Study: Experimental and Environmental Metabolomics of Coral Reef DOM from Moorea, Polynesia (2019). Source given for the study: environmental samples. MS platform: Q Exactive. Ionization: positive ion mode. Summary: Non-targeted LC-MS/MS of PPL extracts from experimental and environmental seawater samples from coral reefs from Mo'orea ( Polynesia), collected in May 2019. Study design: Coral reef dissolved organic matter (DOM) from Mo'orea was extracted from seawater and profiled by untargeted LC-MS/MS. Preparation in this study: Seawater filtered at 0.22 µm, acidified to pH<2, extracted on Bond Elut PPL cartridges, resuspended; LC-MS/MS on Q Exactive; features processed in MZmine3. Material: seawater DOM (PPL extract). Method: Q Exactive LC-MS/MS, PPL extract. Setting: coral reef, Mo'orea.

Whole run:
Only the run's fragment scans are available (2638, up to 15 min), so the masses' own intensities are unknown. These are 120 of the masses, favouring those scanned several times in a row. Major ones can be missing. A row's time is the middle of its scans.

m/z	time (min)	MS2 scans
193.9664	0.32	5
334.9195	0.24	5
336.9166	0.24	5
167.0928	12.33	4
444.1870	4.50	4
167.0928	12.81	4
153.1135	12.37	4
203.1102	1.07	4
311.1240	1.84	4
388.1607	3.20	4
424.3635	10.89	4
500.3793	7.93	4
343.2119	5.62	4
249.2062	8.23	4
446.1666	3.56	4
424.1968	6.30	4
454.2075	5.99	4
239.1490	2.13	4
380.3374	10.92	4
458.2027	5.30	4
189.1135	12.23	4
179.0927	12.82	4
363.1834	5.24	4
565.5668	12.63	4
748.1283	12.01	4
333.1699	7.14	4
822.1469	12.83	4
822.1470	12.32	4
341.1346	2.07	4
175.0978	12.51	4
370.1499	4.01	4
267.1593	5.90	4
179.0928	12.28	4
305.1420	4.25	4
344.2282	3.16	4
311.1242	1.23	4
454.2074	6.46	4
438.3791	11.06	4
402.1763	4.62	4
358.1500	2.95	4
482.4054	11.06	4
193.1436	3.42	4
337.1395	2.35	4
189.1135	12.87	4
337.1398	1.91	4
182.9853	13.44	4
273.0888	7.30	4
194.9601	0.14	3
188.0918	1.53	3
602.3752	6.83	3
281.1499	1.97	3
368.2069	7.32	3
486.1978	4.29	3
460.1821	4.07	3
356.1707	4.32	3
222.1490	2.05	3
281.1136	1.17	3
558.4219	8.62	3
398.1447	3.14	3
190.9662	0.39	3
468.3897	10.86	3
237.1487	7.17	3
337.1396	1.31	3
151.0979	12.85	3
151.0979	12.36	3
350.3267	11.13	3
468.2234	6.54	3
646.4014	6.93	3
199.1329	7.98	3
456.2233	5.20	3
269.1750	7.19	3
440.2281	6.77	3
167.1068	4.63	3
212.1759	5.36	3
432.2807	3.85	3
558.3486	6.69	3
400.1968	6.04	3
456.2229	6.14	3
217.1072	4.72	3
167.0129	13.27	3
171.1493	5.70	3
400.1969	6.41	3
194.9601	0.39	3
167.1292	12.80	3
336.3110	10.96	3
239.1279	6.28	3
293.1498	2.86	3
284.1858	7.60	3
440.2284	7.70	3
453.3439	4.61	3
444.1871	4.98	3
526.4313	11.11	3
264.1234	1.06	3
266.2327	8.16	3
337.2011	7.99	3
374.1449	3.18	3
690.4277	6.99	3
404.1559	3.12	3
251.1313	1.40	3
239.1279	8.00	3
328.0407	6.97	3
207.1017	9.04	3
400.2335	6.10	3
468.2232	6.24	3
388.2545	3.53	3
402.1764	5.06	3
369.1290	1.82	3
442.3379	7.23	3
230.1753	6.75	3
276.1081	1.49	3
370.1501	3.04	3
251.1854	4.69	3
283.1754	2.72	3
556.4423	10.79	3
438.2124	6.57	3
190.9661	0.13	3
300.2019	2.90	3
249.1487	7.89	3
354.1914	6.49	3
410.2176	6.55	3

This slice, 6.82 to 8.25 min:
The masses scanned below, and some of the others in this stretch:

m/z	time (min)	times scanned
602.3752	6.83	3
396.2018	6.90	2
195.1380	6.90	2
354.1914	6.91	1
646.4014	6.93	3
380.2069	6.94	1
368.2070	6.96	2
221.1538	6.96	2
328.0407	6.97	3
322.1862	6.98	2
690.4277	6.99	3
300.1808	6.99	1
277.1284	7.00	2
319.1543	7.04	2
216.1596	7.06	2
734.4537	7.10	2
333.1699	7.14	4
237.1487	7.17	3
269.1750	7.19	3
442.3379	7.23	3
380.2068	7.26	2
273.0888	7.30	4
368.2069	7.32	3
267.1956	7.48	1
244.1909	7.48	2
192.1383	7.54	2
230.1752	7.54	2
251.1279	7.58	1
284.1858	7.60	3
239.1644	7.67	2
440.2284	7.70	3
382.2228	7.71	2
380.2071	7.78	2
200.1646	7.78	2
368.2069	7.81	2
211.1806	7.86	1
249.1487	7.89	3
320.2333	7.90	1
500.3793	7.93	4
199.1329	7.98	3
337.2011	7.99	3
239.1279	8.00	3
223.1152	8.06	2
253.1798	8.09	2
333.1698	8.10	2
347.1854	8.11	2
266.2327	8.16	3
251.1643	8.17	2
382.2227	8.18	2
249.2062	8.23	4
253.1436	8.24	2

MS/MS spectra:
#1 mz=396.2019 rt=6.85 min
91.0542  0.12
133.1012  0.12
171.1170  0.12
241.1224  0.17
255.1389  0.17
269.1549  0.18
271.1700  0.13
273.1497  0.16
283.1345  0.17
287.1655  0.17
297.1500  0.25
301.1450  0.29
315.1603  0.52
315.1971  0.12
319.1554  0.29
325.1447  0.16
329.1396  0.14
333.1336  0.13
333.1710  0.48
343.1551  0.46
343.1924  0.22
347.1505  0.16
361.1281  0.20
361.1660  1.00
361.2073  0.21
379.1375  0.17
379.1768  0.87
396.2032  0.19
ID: Likely formula C20H26O7 ([M+NH4]+, ion C20H30NO7+). Confidence 0.97.

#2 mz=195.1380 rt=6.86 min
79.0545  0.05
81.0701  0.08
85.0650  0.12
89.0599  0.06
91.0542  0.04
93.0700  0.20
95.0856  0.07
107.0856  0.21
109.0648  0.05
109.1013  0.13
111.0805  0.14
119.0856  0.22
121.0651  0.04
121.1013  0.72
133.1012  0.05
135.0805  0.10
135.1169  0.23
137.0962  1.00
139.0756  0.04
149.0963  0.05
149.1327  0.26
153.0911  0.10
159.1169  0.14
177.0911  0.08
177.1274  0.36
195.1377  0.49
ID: Composition C12H19O2+; not identified further. Confidence 1.00.

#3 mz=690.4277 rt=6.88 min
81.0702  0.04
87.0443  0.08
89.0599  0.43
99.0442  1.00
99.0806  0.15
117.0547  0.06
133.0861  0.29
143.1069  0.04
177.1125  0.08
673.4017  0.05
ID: Likely formula C31H60O15 ([M+NH4]+, ion C31H64NO15+). Confidence 0.99. Class: Organooxygen compounds.
Ranked candidates for C31H60O15 [M+NH4]+:
  C#CCOCCOCCOCCOCCOCCOCCOCCOCCOCCOCCOCCOCCOCCOCCO: 0.19
  C=CC(=O)OCCOCCOCCOCCOCCOCCOCCOCCOCCOCCOCCOCCOCCOCC: 0.06
  other: 0.75

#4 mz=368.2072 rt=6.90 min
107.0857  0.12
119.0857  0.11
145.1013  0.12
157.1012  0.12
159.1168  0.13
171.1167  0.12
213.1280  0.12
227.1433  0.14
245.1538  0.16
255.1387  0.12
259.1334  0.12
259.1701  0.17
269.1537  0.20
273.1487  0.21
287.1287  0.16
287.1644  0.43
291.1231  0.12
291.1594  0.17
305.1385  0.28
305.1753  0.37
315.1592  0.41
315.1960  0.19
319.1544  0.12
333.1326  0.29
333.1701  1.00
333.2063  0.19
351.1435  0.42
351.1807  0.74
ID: Likely formula C19H26O6 ([M+NH4]+, ion C19H30NO6+). Confidence 0.99.

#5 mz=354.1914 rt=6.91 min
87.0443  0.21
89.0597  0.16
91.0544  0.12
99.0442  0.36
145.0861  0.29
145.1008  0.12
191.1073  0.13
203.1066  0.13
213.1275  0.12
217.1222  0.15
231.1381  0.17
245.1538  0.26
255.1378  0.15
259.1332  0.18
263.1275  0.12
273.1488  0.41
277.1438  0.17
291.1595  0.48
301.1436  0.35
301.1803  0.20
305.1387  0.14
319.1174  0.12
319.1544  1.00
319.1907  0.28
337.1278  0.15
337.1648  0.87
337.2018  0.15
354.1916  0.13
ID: Likely formula C18H24O6 ([M+NH4]+, ion C18H28NO6+). Confidence 0.96.

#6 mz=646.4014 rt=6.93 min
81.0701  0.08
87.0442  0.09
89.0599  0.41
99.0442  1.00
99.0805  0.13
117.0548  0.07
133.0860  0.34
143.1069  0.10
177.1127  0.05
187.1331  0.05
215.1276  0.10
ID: Likely formula C29H56O14 ([M+NH4]+, ion C29H60NO14+). Confidence 0.99. Class: Carboxylic acids and derivatives.
Ranked candidates for C29H56O14 [M+NH4]+:
  C#CCOCCOCCOCCOCCOCCOCCOCCOCCOCCOCCOCCOCCOCCO: 0.21
  other: 0.79

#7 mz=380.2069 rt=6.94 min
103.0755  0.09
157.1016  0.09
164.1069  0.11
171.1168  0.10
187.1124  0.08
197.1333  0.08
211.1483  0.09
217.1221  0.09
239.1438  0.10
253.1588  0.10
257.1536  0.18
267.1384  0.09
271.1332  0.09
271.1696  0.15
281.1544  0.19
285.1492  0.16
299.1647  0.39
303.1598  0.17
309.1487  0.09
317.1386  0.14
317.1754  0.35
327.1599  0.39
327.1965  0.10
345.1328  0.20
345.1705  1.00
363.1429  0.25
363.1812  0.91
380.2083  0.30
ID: Likely formula C20H26O6 ([M+NH4]+, ion C20H30NO6+). Confidence 0.98.

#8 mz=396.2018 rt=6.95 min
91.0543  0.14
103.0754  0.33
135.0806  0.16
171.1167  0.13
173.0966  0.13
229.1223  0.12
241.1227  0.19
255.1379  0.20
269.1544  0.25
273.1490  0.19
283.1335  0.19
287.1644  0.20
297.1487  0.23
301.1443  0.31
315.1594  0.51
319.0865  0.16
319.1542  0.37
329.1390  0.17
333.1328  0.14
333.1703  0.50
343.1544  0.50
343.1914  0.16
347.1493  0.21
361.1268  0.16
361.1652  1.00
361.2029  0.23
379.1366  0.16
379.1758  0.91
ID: Likely formula C20H26O7 ([M+NH4]+, ion C20H30NO7+). Confidence 0.97.

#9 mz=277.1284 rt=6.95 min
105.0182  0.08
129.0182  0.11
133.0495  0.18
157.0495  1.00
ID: Level 2: Triethyl citrate | C12H20O7 | [M+H]+ | CCOC(=O)CC(O)(CC(=O)OCC)C(=O)OCC

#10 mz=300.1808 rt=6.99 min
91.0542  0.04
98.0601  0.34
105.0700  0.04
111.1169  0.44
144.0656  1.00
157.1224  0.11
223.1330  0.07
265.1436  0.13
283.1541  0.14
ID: Composition C15H26NO5+; not identified further. Confidence 1.00.

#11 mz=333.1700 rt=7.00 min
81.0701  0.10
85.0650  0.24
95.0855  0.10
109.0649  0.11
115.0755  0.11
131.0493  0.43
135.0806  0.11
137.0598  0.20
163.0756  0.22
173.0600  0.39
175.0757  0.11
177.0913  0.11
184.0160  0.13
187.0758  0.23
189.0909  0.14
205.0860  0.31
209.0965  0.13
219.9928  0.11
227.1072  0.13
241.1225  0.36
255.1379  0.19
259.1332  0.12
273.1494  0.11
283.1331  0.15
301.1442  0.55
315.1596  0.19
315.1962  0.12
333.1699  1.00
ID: Composition C19H25O5+; not identified further. Confidence 1.00.

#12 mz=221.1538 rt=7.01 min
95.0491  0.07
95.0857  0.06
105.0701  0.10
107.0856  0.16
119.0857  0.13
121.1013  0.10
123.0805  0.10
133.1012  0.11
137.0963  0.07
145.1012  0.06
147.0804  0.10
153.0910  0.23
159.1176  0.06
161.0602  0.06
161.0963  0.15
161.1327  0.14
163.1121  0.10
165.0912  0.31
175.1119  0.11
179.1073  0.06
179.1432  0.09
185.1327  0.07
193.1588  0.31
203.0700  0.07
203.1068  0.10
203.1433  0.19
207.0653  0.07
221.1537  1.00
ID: Likely formula C14H20O2 ([M+H]+, ion C14H21O2+). Confidence 0.91.

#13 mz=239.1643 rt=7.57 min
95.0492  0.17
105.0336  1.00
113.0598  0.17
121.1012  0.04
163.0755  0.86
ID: Composition C14H23O3+; not identified further. Confidence 0.96.

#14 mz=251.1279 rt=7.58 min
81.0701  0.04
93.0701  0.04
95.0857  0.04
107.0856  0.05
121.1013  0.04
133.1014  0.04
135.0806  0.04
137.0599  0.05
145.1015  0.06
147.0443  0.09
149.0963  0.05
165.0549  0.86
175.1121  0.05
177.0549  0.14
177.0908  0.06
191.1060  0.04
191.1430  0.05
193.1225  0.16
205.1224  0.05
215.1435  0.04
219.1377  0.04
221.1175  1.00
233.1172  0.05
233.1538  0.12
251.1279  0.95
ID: Likely formula C14H18O4 ([M+H]+, ion C14H19O4+). Confidence 0.87.

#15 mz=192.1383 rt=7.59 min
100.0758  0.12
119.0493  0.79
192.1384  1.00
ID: Best structure, with high confidence: DEET, CCN(CC)C(=O)c1cccc(C)c1 (C12H17NO, [M+H]+). Confidence 0.94.
Ranked candidates for C12H17NO [M+H]+:
  DEET, CCN(CC)C(=O)c1cccc(C)c1: 0.94
  other: 0.06

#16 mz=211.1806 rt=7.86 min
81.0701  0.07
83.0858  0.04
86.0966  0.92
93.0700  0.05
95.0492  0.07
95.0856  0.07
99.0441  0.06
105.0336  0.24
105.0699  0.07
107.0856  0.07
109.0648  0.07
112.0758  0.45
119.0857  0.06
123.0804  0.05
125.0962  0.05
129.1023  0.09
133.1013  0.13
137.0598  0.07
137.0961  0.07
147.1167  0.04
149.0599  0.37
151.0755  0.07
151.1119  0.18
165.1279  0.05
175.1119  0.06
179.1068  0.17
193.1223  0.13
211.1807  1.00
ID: Likely formula C12H22N2O ([M+H]+, ion C12H23N2O+). Confidence 0.97.
Ranked candidates for C12H22N2O [M+H]+:
  N-cyclohexylpiperidine-1-carboxamide, O=C(NC1CCCCC1)N1CCCCC1: 0.27
  other: 0.73

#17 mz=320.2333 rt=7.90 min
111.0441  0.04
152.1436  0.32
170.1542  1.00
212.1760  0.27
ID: Likely formula C18H29N3O2 ([M+H]+, ion C18H30N3O2+). Confidence 0.78.

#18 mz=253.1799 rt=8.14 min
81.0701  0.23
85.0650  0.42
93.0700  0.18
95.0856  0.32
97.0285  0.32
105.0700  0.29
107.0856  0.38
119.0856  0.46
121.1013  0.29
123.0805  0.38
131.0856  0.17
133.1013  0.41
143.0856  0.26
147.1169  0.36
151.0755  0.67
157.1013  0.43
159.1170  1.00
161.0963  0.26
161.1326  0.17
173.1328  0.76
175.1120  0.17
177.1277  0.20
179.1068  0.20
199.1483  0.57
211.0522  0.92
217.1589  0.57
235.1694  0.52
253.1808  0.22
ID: Composition C15H25O3+; not identified further. Confidence 1.00.

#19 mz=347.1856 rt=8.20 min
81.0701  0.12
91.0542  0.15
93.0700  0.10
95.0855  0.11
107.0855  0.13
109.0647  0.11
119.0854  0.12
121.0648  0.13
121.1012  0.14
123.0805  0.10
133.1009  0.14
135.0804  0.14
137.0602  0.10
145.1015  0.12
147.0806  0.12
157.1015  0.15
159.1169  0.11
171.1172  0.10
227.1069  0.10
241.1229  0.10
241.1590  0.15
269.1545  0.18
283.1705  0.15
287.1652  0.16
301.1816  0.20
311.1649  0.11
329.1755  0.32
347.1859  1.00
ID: Composition C20H27O5+; not identified further. Confidence 1.00.

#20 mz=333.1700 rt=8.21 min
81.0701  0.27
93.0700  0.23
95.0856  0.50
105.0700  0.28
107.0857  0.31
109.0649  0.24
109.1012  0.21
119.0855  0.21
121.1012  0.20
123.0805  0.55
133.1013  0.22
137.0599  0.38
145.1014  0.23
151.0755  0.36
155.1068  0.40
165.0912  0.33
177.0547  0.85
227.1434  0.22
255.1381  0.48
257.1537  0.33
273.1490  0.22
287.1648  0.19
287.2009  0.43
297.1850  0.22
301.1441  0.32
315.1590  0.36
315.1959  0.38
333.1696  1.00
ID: Composition C19H25O5+; not identified further. Confidence 1.00.

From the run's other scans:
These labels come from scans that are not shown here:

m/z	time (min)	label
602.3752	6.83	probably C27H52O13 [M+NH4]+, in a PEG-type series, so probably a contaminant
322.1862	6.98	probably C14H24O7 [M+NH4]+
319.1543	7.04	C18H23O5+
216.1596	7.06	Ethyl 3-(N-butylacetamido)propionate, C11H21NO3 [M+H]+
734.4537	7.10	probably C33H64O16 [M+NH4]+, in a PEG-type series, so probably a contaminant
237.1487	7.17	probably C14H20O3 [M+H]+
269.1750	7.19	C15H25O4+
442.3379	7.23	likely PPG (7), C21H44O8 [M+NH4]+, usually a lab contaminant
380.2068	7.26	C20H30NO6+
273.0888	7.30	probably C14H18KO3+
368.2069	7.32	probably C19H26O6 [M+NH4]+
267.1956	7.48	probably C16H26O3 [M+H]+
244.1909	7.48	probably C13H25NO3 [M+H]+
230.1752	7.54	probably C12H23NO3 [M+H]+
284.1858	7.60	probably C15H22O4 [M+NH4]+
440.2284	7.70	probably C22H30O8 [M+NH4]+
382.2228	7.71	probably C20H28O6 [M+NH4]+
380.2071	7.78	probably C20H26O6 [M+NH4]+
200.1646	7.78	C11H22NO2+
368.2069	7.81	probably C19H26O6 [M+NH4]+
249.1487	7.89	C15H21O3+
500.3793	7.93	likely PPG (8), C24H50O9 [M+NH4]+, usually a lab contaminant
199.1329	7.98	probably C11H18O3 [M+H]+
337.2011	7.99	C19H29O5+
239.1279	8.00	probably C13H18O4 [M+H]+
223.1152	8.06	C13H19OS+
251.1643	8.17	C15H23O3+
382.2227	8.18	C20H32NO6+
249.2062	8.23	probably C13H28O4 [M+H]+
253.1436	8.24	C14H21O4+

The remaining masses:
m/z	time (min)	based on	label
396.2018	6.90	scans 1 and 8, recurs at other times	probably C20H26O7 [M+NH4]+ (perhaps background, or a peak's tail)
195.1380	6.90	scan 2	C12H19O2+
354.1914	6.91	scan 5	probably C18H24O6 [M+NH4]+
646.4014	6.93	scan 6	probably C29H56O14 [M+NH4]+, in a PEG-type series, so probably a contaminant
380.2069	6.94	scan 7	probably C20H26O6 [M+NH4]+
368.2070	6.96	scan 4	probably C19H26O6 [M+NH4]+
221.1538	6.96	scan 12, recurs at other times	probably C14H20O2 [M+H]+ (perhaps background, or a peak's tail)
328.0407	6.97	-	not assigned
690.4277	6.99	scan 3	probably C31H60O15 [M+NH4]+, in a PEG-type series, so probably a contaminant
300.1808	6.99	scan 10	C15H26NO5+
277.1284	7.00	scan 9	putatively Triethyl citrate, C12H20O7 [M+H]+, usually a lab contaminant
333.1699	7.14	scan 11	C19H25O5+
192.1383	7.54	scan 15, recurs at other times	DEET, C12H17NO [M+H]+ (perhaps background, or a peak's tail)
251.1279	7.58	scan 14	probably C14H18O4 [M+H]+
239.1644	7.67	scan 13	C14H23O3+
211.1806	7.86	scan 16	probably C12H22N2O [M+H]+
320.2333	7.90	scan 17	probably C18H29N3O2 [M+H]+
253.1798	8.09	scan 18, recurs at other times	C15H25O3+ (perhaps background, or a peak's tail)
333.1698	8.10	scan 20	C19H25O5+
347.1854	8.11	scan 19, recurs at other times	C20H27O5+ (perhaps background, or a peak's tail)
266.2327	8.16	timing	probably [M+NH4]+ of the molecule that gives 249.2062 (C13H28O4)

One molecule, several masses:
- At 8.23 min, 2 masses probably come from one molecule, C13H28O4: 249.2062 [M+H]+ and 266.2327 [M+NH4]+.